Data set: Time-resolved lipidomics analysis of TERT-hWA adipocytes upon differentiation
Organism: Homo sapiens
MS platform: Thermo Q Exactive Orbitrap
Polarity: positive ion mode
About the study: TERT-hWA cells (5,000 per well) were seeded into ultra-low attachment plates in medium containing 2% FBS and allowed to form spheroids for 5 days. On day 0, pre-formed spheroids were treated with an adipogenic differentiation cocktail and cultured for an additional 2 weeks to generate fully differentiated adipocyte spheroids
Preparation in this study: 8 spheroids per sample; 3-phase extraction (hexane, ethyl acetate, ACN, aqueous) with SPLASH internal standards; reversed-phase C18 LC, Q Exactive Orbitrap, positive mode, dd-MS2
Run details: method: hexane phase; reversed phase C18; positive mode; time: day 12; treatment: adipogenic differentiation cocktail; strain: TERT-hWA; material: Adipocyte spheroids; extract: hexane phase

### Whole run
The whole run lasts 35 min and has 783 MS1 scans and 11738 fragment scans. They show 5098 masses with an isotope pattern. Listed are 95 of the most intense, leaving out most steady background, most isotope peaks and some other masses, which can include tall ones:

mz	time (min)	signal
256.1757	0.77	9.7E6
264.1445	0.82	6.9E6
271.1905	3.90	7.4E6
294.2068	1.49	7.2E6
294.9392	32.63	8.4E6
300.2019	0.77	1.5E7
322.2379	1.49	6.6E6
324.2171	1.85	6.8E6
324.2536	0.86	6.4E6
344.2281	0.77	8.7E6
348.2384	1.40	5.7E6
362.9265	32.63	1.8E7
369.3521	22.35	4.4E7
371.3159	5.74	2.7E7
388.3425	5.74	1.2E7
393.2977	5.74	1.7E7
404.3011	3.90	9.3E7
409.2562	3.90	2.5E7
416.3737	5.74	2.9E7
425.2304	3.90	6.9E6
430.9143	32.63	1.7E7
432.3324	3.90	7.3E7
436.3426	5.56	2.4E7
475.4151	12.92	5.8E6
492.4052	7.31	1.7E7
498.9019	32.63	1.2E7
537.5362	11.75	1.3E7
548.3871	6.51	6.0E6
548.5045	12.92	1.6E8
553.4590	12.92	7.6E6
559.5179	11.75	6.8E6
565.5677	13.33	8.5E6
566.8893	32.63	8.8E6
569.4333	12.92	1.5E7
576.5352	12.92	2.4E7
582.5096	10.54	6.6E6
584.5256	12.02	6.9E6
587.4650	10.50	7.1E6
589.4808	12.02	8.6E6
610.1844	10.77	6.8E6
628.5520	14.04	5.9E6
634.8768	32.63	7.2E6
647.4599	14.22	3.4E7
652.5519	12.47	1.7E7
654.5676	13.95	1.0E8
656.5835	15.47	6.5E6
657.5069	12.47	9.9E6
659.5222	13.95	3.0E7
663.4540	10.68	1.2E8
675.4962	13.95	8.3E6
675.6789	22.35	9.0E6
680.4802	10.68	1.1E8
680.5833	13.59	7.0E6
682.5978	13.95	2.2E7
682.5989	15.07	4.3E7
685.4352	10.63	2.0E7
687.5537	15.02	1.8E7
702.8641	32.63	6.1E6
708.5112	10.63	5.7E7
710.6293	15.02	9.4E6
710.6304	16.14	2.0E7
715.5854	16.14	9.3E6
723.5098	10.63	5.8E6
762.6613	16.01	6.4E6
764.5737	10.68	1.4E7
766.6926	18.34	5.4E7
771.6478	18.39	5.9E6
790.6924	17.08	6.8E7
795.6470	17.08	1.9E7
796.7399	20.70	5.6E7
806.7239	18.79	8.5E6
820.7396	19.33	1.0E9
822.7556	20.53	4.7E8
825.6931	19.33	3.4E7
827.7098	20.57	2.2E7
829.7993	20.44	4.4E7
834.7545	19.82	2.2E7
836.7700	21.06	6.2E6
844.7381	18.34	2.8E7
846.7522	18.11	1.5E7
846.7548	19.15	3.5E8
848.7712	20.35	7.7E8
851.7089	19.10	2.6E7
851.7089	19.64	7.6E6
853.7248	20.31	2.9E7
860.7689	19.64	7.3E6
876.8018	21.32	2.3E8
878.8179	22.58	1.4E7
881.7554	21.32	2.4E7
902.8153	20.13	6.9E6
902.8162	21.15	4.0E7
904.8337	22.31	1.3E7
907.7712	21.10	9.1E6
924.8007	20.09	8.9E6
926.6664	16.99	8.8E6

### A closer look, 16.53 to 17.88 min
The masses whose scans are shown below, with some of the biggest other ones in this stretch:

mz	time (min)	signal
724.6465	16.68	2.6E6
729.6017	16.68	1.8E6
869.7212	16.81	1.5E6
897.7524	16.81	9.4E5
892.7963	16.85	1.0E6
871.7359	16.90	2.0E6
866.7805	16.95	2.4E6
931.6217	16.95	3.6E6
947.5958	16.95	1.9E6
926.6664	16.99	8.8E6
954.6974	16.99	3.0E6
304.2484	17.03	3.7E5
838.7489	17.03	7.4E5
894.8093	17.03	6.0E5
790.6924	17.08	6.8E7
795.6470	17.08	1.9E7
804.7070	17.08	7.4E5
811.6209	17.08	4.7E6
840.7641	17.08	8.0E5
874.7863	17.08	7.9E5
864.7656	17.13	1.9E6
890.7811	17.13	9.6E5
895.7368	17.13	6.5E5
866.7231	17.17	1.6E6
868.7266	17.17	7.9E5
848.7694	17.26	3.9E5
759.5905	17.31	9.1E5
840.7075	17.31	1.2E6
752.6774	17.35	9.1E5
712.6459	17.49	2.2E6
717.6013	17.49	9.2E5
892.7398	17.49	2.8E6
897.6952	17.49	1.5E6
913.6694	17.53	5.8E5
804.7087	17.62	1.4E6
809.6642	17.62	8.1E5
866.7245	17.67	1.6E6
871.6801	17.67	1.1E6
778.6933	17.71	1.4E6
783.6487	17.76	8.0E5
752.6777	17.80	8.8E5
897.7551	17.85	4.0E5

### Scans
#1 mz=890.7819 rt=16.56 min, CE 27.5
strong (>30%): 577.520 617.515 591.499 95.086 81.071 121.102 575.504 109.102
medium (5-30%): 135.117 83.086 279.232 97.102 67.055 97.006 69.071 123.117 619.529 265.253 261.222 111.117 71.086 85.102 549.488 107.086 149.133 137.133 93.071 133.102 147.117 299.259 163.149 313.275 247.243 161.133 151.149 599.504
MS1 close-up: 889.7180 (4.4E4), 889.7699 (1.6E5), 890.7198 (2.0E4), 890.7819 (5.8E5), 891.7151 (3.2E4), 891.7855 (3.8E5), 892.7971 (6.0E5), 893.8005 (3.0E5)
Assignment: Ion formula probably C55H104NO7+.
Fragment ions:
  617.515 C39H69O5+
  591.499 C37H67O5+
  577.520 C37H69O4+
  575.504 C37H67O4+
  549.488 C35H65O4+
  313.275 C19H37O3+
  299.259 C18H35O3+
  279.232 C18H31O2+
  265.253 C18H33O+
  261.222 C18H29O+
  247.243 C18H31+
  163.149 C12H19+
  161.133 C12H17+
  151.149 C11H19+
  149.133 C11H17+
  147.117 C11H15+
  137.133 C10H17+
  135.117 C10H15+
  133.102 C10H13+
  123.117 C9H15+
  121.102 C9H13+
  111.117 C8H15+
  109.102 C8H13+
  107.086 C8H11+
  97.102 C7H13+
  95.086 C7H11+
  93.071 C7H9+
  85.102 C6H13+
  83.086 C6H11+
  81.071 C6H9+
  71.086 C5H11+
  69.071 C5H9+
  67.055 C5H7+

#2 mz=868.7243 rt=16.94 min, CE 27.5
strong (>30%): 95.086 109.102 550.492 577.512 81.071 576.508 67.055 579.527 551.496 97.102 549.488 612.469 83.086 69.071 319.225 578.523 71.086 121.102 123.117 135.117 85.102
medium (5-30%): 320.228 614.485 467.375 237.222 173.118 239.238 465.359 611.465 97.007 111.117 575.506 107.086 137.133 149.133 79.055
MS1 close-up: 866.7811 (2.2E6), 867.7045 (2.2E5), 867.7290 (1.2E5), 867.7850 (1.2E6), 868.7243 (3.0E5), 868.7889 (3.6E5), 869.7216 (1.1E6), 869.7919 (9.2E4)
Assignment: Small ions: 173.118 C9H17O3+, 149.133 C11H17+, 137.133 C10H17+, 135.117 C10H15+, 123.117 C9H15+, 121.102 C9H13+, 111.117 C8H15+, 109.102 C8H13+, 107.086 C8H11+, 97.102 C7H13+, 95.086 C7H11+, 85.102 C6H13+, 83.086 C6H11+, 81.071 C6H9+, 79.055 C6H7+, 71.086 C5H11+, 69.071 C5H9+, 67.055 C5H7+. The spectrum may be mixed.

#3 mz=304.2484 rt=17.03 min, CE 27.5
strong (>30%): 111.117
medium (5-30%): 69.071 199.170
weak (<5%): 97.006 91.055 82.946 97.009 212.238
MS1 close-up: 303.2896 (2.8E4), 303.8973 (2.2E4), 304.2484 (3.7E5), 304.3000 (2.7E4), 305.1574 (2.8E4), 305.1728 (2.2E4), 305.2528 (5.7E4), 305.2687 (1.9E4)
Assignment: The ion is C16H34NO4+. Class: Carboxylic acids and derivatives.
Fragment ions:
  199.170 C12H23O2+ loss of C4H11NO2
  111.117 C8H15+ loss of C8H19NO4
  91.055 C7H7+
  69.071 C5H9+

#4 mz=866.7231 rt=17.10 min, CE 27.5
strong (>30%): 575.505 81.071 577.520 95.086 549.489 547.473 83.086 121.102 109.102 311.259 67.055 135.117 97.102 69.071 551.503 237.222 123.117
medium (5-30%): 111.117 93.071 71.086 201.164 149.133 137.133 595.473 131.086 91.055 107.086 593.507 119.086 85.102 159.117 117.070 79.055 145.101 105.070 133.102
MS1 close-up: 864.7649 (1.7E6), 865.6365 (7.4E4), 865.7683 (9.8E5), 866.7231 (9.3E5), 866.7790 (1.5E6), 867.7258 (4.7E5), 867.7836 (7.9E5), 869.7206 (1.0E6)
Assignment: Ion C55H96NO6+, likely [M+NH4]+ of C55H92O6; structure open. Class: Glycerolipids.
Fragment ions:
  595.473 C39H63O4+
  577.520 C37H69O4+
  575.505 C37H67O4+
  549.489 C35H65O4+
  547.473 C35H63O4+
  311.259 C19H35O3+
  237.222 C16H29O+
  201.164 C15H21+
  159.117 C12H15+
  149.133 C11H17+
  145.101 C11H13+
  137.133 C10H17+
  135.117 C10H15+
  133.102 C10H13+
  131.086 C10H11+
  123.117 C9H15+
  121.102 C9H13+
  119.086 C9H11+
  117.070 C9H9+
  111.117 C8H15+
  109.102 C8H13+
  107.086 C8H11+
  105.070 C8H9+
  97.102 C7H13+
  95.086 C7H11+
  93.071 C7H9+
  91.055 C7H7+
  85.102 C6H13+
  83.086 C6H11+
  81.071 C6H9+
  79.055 C6H7+
  71.086 C5H11+
  69.071 C5H9+
  67.055 C5H7+

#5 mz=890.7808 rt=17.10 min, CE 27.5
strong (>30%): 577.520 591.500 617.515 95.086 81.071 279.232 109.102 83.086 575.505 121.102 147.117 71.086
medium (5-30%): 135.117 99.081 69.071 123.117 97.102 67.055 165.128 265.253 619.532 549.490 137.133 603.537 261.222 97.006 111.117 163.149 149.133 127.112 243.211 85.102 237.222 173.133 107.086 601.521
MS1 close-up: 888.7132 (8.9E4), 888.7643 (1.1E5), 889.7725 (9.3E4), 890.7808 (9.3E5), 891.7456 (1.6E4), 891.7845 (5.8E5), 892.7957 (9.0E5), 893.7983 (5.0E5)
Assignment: Ion formula probably C55H104NO7+.
Fragment ions:
  619.532 C39H71O5+
  617.515 C39H69O5+
  603.537 C39H71O4+
  601.521 C39H69O4+
  591.500 C37H67O5+
  577.520 C37H69O4+
  575.505 C37H67O4+
  549.490 C35H65O4+
  279.232 C18H31O2+
  265.253 C18H33O+
  261.222 C18H29O+
  243.211 C18H27+
  237.222 C16H29O+
  173.133 C13H17+
  165.128 C11H17O+
  163.149 C12H19+
  149.133 C11H17+
  147.117 C11H15+
  137.133 C10H17+
  135.117 C10H15+
  127.112 C8H15O+
  123.117 C9H15+
  121.102 C9H13+
  111.117 C8H15+
  109.102 C8H13+
  107.086 C8H11+
  99.081 C6H11O+
  97.102 C7H13+
  95.086 C7H11+
  85.102 C6H13+
  83.086 C6H11+
  81.071 C6H9+
  71.086 C5H11+
  69.071 C5H9+
  67.055 C5H7+

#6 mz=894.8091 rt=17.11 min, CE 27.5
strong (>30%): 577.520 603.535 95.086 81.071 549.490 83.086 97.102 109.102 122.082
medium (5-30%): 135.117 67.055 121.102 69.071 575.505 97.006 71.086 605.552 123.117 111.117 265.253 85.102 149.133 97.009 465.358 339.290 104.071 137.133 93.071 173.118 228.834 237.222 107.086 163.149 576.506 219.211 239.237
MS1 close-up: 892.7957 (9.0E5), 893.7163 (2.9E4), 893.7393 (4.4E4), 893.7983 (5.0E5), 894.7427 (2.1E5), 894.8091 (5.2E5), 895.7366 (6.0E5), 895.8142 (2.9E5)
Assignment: The ion is C55H108NO7+. Class: Glycerolipids.
Fragment ions:
  605.552 C39H73O4+
  577.520 C37H69O4+
  549.490 C35H65O4+
  465.358 C28H49O5+
  339.290 C21H39O3+
  265.253 C18H33O+
  239.237 C16H31O+
  237.222 C16H29O+
  219.211 C16H27+
  173.118 C9H17O3+
  163.149 C12H19+
  149.133 C11H17+
  137.133 C10H17+
  135.117 C10H15+
  123.117 C9H15+
  121.102 C9H13+
  111.117 C8H15+
  109.102 C8H13+
  107.086 C8H11+
  97.102 C7H13+
  95.086 C7H11+
  93.071 C7H9+
  85.102 C6H13+
  83.086 C6H11+
  81.071 C6H9+
  71.086 C5H11+
  69.071 C5H9+
  67.055 C5H7+

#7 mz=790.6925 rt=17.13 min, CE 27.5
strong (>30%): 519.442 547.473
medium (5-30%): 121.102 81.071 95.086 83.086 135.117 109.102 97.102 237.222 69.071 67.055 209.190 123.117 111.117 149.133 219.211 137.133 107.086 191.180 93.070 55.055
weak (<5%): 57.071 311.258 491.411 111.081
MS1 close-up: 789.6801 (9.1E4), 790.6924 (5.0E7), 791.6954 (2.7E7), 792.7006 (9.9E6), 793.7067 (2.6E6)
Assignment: Lipid: TG 46:3 (C49H88O6, [M+NH4]+).
Fragment ions:
  547.473 C35H63O4+
  519.442 C33H59O4+
  311.258 C19H35O3+
  237.222 C16H29O+
  219.211 C16H27+
  209.190 C14H25O+
  191.180 C14H23+
  149.133 C11H17+
  137.133 C10H17+
  135.117 C10H15+
  123.117 C9H15+
  121.102 C9H13+
  111.117 C8H15+
  109.102 C8H13+
  107.086 C8H11+
  97.102 C7H13+
  95.086 C7H11+
  93.070 C7H9+
  83.086 C6H11+
  81.071 C6H9+
  69.071 C5H9+
  67.055 C5H7+
  57.071 C4H9+
  55.055 C4H7+

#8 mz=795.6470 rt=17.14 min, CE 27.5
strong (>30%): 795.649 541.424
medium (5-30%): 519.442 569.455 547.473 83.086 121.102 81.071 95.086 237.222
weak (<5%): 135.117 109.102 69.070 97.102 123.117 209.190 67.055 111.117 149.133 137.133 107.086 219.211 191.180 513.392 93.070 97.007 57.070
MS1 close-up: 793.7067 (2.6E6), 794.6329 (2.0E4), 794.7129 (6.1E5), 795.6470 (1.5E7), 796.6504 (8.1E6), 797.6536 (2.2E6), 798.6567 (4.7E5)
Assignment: Appears at about the same time as scan 7, and the two masses fit one molecule, C49H88O6, as [M+NH4]+ there and [M+Na]+ here. The ion is then C49H88NaO6+.
Fragment ions:
  795.649 C49H88NaO6+ (precursor)
  569.455 C35H62NaO4+
  541.424 C33H58NaO4+
  237.222 C16H29O+
  219.211 C16H27+
  209.190 C14H25O+
  149.133 C11H17+
  137.133 C10H17+
  135.117 C10H15+
  123.117 C9H15+
  121.102 C9H13+
  111.117 C8H15+
  109.102 C8H13+
  107.086 C8H11+
  97.102 C7H13+
  95.086 C7H11+
  83.086 C6H11+
  81.071 C6H9+
  69.070 C5H9+
  67.055 C5H7+

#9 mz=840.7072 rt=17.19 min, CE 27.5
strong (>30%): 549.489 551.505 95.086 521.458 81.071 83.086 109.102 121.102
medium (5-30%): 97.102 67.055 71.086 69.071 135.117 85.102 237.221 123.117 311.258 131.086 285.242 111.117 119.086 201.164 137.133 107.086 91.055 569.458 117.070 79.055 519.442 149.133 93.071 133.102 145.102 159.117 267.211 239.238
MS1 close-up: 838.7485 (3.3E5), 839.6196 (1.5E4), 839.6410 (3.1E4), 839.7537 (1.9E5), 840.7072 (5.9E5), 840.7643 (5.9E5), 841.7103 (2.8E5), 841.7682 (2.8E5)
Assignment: Ion C53H94NO6+, likely [M+NH4]+ of C53H90O6; structure open. Class: Glycerolipids.
Fragment ions:
  569.458 C37H61O4+
  551.505 C35H67O4+
  549.489 C35H65O4+
  521.458 C33H61O4+
  519.442 C33H59O4+
  267.211 C20H27+
  239.238 C16H31O+
  237.221 C16H29O+
  201.164 C15H21+
  159.117 C12H15+
  149.133 C11H17+
  145.102 C11H13+
  137.133 C10H17+
  135.117 C10H15+
  133.102 C10H13+
  131.086 C10H11+
  123.117 C9H15+
  121.102 C9H13+
  119.086 C9H11+
  117.070 C9H9+
  111.117 C8H15+
  109.102 C8H13+
  107.086 C8H11+
  97.102 C7H13+
  95.086 C7H11+
  93.071 C7H9+
  91.055 C7H7+
  85.102 C6H13+
  83.086 C6H11+
  81.071 C6H9+
  79.055 C6H7+
  71.086 C5H11+
  69.071 C5H9+
  67.055 C5H7+

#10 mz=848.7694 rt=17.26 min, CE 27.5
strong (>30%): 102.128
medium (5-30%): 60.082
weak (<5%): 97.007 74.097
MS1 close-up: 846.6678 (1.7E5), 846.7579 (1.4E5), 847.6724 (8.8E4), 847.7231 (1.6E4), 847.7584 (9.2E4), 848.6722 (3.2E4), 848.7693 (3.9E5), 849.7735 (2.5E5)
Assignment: The ion is C53H102NO6+. Class: Glycerolipids.

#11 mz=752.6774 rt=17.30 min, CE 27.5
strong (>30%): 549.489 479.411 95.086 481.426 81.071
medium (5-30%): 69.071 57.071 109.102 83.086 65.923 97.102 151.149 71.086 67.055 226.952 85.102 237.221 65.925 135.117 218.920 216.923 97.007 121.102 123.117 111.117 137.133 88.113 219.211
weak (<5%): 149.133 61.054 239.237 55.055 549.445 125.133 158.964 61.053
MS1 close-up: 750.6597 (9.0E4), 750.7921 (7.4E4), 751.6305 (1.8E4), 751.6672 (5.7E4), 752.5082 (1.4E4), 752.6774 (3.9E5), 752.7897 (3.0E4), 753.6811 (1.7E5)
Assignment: triacylglycerol; TG 43:1; C46H86O6; [M+NH4]+. Only the total of carbons and double bonds is known.
Fragment ions:
  549.489 C35H65O4+
  481.426 C30H57O4+
  479.411 C30H55O4+
  239.237 C16H31O+
  219.211 C16H27+
  151.149 C11H19+
  149.133 C11H17+
  137.133 C10H17+
  135.117 C10H15+
  123.117 C9H15+
  121.102 C9H13+
  111.117 C8H15+
  109.102 C8H13+
  97.102 C7H13+
  95.086 C7H11+
  88.113 C5H14N+
  85.102 C6H13+
  83.086 C6H11+
  81.071 C6H9+
  71.086 C5H11+
  69.071 C5H9+
  67.055 C5H7+
  57.071 C4H9+
  55.055 C4H7+

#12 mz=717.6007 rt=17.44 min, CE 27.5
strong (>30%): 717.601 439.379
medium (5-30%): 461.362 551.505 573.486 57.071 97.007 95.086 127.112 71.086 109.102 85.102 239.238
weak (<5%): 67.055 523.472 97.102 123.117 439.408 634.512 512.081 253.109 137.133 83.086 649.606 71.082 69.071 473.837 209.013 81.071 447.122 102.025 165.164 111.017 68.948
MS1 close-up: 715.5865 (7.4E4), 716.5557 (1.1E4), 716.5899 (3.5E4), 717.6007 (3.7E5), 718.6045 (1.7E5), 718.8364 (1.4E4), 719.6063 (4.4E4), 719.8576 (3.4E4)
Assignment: Ion C43H82NaO6+, likely [M+Na]+ of C43H82O6; structure open. Class: Glycerolipids.
Fragment ions:
  717.601 C43H82NaO6+ (precursor)
  573.486 C35H66NaO4+ loss of C8H16O2
  523.472 C31H64NaO4+ loss of C12H18O2
  461.362 C27H50NaO4+
  239.238 C16H31O+
  137.133 C10H17+
  127.112 C8H15O+
  123.117 C9H15+
  109.102 C8H13+
  97.102 C7H13+
  95.086 C7H11+
  85.102 C6H13+
  83.086 C6H11+
  81.071 C6H9+
  71.086 C5H11+
  69.071 C5H9+
  67.055 C5H7+
  57.071 C4H9+

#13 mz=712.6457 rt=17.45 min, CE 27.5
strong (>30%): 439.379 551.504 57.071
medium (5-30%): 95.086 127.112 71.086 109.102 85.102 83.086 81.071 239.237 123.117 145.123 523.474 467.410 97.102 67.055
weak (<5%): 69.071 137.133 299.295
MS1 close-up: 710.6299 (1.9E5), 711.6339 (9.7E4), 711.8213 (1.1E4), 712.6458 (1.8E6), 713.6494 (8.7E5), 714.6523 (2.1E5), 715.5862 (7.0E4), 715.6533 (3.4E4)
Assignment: Appears at about the same time as scan 12, and the two masses fit one molecule, C43H82O6, as [M+Na]+ there and [M+NH4]+ here. Level 3: TG 40:0 | C43H82O6 | [M+NH4]+.
Fragment ions:
  551.504 C35H67O4+ loss of C8H19NO2
  523.474 C33H63O4+ loss of C10H23NO2
  467.410 C29H55O4+
  439.379 C27H51O4+
  239.237 C16H31O+
  145.123 C8H17O2+
  127.112 C8H15O+
  123.117 C9H15+
  109.102 C8H13+
  97.102 C7H13+
  95.086 C7H11+
  85.102 C6H13+
  83.086 C6H11+
  81.071 C6H9+
  71.086 C5H11+
  69.071 C5H9+
  67.055 C5H7+
  57.071 C4H9+

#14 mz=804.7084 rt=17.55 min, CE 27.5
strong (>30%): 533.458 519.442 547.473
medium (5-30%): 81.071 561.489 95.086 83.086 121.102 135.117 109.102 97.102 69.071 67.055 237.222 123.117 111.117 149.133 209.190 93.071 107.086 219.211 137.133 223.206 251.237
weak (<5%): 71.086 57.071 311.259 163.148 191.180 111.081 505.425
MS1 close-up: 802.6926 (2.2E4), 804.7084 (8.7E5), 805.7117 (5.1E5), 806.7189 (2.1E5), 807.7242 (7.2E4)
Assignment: Lipid: TG 47:3 (C50H90O6, [M+NH4]+).
Fragment ions:
  561.489 C36H65O4+
  547.473 C35H63O4+
  533.458 C34H61O4+
  519.442 C33H59O4+
  311.259 C19H35O3+
  251.237 C17H31O+
  237.222 C16H29O+
  223.206 C15H27O+
  219.211 C16H27+
  191.180 C14H23+
  163.148 C12H19+
  149.133 C11H17+
  137.133 C10H17+
  135.117 C10H15+
  123.117 C9H15+
  121.102 C9H13+
  111.117 C8H15+
  111.081 C7H11O+
  109.102 C8H13+
  107.086 C8H11+
  97.102 C7H13+
  95.086 C7H11+
  93.071 C7H9+
  83.086 C6H11+
  81.071 C6H9+
  71.086 C5H11+
  69.071 C5H9+
  67.055 C5H7+
  57.071 C4H9+

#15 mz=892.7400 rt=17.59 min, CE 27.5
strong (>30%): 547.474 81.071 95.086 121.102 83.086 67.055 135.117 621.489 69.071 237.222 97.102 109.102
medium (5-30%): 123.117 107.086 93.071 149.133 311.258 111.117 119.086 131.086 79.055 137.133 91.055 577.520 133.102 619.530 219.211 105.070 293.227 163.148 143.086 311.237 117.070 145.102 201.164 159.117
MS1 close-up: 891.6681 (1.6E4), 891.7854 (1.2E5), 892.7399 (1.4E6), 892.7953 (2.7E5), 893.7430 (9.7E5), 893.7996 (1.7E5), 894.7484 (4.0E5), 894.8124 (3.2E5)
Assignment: triacylglycerol; TG 54:8; C57H94O6; [M+NH4]+.
Fragment ions:
  621.489 C41H65O4+
  577.520 C37H69O4+
  547.474 C35H63O4+
  311.258 C19H35O3+
  311.237 C22H31O+
  293.227 C22H29+
  237.222 C16H29O+
  219.211 C16H27+
  201.164 C15H21+
  163.148 C12H19+
  159.117 C12H15+
  149.133 C11H17+
  145.102 C11H13+
  143.086 C11H11+
  137.133 C10H17+
  135.117 C10H15+
  133.102 C10H13+
  131.086 C10H11+
  123.117 C9H15+
  121.102 C9H13+
  119.086 C9H11+
  117.070 C9H9+
  111.117 C8H15+
  109.102 C8H13+
  107.086 C8H11+
  105.070 C8H9+
  97.102 C7H13+
  95.086 C7H11+
  93.071 C7H9+
  91.055 C7H7+
  83.086 C6H11+
  81.071 C6H9+
  79.055 C6H7+
  69.071 C5H9+
  67.055 C5H7+

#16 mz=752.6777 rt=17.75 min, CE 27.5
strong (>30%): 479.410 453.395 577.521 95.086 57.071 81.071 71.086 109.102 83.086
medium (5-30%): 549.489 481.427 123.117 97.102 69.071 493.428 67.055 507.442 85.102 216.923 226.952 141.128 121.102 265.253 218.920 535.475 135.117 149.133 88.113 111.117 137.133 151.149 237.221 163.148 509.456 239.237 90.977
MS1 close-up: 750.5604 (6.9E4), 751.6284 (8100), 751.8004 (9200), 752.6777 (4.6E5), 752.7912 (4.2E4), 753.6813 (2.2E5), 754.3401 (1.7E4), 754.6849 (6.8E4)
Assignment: [M+NH4]+ of TG 43:1, C46H86O6 (rule-based lipid annotation).
Fragment ions:
  577.521 C37H69O4+ loss of C9H21NO2
  549.489 C35H65O4+
  535.475 C34H63O4+
  507.442 C32H59O4+
  493.428 C31H57O4+
  481.427 C30H57O4+
  479.410 C30H55O4+
  453.395 C28H53O4+
  265.253 C18H33O+
  237.221 C16H29O+
  163.148 C12H19+
  151.149 C11H19+
  149.133 C11H17+
  141.128 C9H17O+
  137.133 C10H17+
  135.117 C10H15+
  123.117 C9H15+
  121.102 C9H13+
  111.117 C8H15+
  109.102 C8H13+
  97.102 C7H13+
  95.086 C7H11+
  88.113 C5H14N+
  85.102 C6H13+
  83.086 C6H11+
  81.071 C6H9+
  71.086 C5H11+
  69.071 C5H9+
  67.055 C5H7+
  57.071 C4H9+

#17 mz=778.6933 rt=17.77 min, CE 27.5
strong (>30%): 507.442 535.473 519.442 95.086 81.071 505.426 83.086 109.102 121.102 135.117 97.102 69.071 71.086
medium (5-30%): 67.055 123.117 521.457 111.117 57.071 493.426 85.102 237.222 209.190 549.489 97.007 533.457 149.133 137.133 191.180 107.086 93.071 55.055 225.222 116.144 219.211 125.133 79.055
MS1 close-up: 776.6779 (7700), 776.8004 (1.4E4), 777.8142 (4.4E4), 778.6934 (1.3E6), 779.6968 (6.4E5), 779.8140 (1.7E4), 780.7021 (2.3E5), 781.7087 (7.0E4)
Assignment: triacylglycerol; TG 45:2; C48H88O6; [M+NH4]+.
Fragment ions:
  549.489 C35H65O4+
  535.473 C34H63O4+
  533.457 C34H61O4+
  521.457 C33H61O4+
  519.442 C33H59O4+
  507.442 C32H59O4+
  505.426 C32H57O4+
  493.426 C31H57O4+
  237.222 C16H29O+
  225.222 C15H29O+
  219.211 C16H27+
  209.190 C14H25O+
  191.180 C14H23+
  149.133 C11H17+
  137.133 C10H17+
  135.117 C10H15+
  125.133 C9H17+
  123.117 C9H15+
  121.102 C9H13+
  116.144 C7H18N+
  111.117 C8H15+
  109.102 C8H13+
  107.086 C8H11+
  97.102 C7H13+
  95.086 C7H11+
  93.071 C7H9+
  85.102 C6H13+
  83.086 C6H11+
  81.071 C6H9+
  79.055 C6H7+
  71.086 C5H11+
  69.071 C5H9+
  67.055 C5H7+
  57.071 C4H9+
  55.055 C4H7+

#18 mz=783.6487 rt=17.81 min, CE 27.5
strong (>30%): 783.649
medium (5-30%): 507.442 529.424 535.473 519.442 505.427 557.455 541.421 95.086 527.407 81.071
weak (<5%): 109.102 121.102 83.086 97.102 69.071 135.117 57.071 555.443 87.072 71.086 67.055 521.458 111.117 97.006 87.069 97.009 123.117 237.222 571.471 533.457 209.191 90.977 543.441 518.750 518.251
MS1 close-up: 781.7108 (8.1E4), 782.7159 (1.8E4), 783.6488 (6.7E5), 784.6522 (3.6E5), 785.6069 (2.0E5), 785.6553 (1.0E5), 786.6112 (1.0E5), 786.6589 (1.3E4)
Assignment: Elutes with scan 17, and the two masses fit one molecule, C48H88O6, as [M+NH4]+ there and [M+Na]+ here. So this ion is probably C48H88NaO6+.
Fragment ions:
  783.649 C48H88NaO6+ (precursor)
  571.471 C35H64NaO4+
  557.455 C34H62NaO4+
  555.443 C34H60NaO4+
  529.424 C32H58NaO4+
  237.222 C16H29O+
  209.191 C14H25O+
  135.117 C10H15+
  123.117 C9H15+
  121.102 C9H13+
  111.117 C8H15+
  109.102 C8H13+
  97.102 C7H13+
  95.086 C7H11+
  83.086 C6H11+
  81.071 C6H9+
  71.086 C5H11+
  69.071 C5H9+
  67.055 C5H7+
  57.071 C4H9+

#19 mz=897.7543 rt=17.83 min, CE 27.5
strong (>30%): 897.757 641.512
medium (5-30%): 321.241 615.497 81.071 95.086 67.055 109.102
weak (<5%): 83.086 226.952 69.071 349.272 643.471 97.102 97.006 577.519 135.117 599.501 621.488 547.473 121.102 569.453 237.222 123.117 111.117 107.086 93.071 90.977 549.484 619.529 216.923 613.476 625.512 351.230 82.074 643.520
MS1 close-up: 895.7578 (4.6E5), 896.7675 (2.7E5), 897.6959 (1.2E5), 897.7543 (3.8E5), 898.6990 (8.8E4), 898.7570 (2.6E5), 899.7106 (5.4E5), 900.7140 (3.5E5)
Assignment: Ion formula probably C55H102NaO7+.
Fragment ions:
  897.757 C55H102NaO7+ (precursor)
  641.512 C39H70NaO5+
  619.529 C37H72NaO5+
  615.497 C37H68NaO5+
  599.501 C37H68NaO4+
  577.519 C35H70NaO4+
  349.272 C20H38NaO3+
  321.241 C18H34NaO3+
  237.222 C16H29O+
  135.117 C10H15+
  123.117 C9H15+
  121.102 C9H13+
  111.117 C8H15+
  109.102 C8H13+
  107.086 C8H11+
  97.102 C7H13+
  95.086 C7H11+
  93.071 C7H9+
  83.086 C6H11+
  81.071 C6H9+
  69.071 C5H9+
  67.055 C5H7+

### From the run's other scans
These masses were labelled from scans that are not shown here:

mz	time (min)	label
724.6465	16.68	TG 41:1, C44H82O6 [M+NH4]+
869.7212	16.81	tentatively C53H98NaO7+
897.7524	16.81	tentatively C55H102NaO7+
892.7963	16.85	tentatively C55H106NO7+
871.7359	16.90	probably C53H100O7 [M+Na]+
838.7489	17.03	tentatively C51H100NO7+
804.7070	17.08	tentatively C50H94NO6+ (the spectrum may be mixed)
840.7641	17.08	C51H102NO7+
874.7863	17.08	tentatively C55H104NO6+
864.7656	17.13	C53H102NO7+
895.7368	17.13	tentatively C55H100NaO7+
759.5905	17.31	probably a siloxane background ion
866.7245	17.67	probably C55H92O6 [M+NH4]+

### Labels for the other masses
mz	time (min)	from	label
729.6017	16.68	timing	probably [M+Na]+ of the molecule that gives 724.6465 (TG 41:1)
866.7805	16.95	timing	probably [M+NH4]+ of the molecule that gives 871.7359 (C53H100O7)
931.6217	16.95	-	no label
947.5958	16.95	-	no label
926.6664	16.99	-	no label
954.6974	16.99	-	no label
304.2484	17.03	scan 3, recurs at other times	C16H34NO4+ (perhaps background, or a peak's tail)
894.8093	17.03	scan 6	C55H108NO7+
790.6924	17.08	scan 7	TG 46:3, C49H88O6 [M+NH4]+
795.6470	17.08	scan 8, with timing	probably [M+Na]+ of the molecule that gives 790.6924 (TG 46:3)
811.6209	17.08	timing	probably [M+K]+ of the molecule that gives 790.6924 (TG 46:3)
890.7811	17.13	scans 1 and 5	tentatively C55H104NO7+
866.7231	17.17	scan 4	probably C55H92O6 [M+NH4]+
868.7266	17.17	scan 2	no label
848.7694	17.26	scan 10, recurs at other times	C53H102NO6+ (perhaps background, or a peak's tail)
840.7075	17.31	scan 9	probably C53H90O6 [M+NH4]+
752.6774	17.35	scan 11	TG 43:1, C46H86O6 [M+NH4]+
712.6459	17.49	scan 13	TG 40:0, C43H82O6 [M+NH4]+
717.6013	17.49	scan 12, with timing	probably [M+Na]+ of the molecule that gives 712.6459 (TG 40:0)
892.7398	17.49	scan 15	TG 54:8, C57H94O6 [M+NH4]+
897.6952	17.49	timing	probably [M+Na]+ of the molecule that gives 892.7398 (TG 54:8)
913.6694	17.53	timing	probably [M+K]+ of the molecule that gives 892.7398 (TG 54:8)
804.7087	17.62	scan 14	TG 47:3, C50H90O6 [M+NH4]+
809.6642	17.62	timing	probably [M+Na]+ of the molecule that gives 804.7087 (TG 47:3)
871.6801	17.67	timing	probably [M+Na]+ of the molecule that gives 866.7245 (C55H92O6)
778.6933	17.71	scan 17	TG 45:2, C48H88O6 [M+NH4]+
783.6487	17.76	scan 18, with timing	probably [M+Na]+ of the molecule that gives 778.6933 (TG 45:2)
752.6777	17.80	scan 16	TG 43:1, C46H86O6 [M+NH4]+
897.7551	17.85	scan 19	tentatively C55H102NaO7+

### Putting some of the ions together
- At 16.68 min, 2 masses probably come from one molecule, TG 41:1 (C44H82O6): 724.6465 [M+NH4]+ and 729.6017 [M+Na]+.
- At 16.90 min, 2 masses probably come from one molecule, C53H100O7: 871.7359 [M+Na]+ and 866.7805 [M+NH4]+.
- At 17.08 min, 3 masses probably come from one molecule, TG 46:3 (C49H88O6): 790.6924 [M+NH4]+, 795.6470 [M+Na]+ and 811.6209 [M+K]+.
- At 17.49 min, 3 masses probably come from one molecule, TG 54:8 (C57H94O6): 892.7398 [M+NH4]+, 897.6952 [M+Na]+ and 913.6694 [M+K]+.
- At 17.49 min, 2 masses probably come from one molecule, TG 40:0 (C43H82O6): 712.6459 [M+NH4]+ and 717.6013 [M+Na]+.
- At 17.62 min, 2 masses probably come from one molecule, TG 47:3 (C50H90O6): 804.7087 [M+NH4]+ and 809.6642 [M+Na]+.
- At 17.67 min, 2 masses probably come from one molecule, C55H92O6: 866.7245 [M+NH4]+ and 871.6801 [M+Na]+.
- At 17.71 min, 2 masses probably come from one molecule, TG 45:2 (C48H88O6): 778.6933 [M+NH4]+ and 783.6487 [M+Na]+.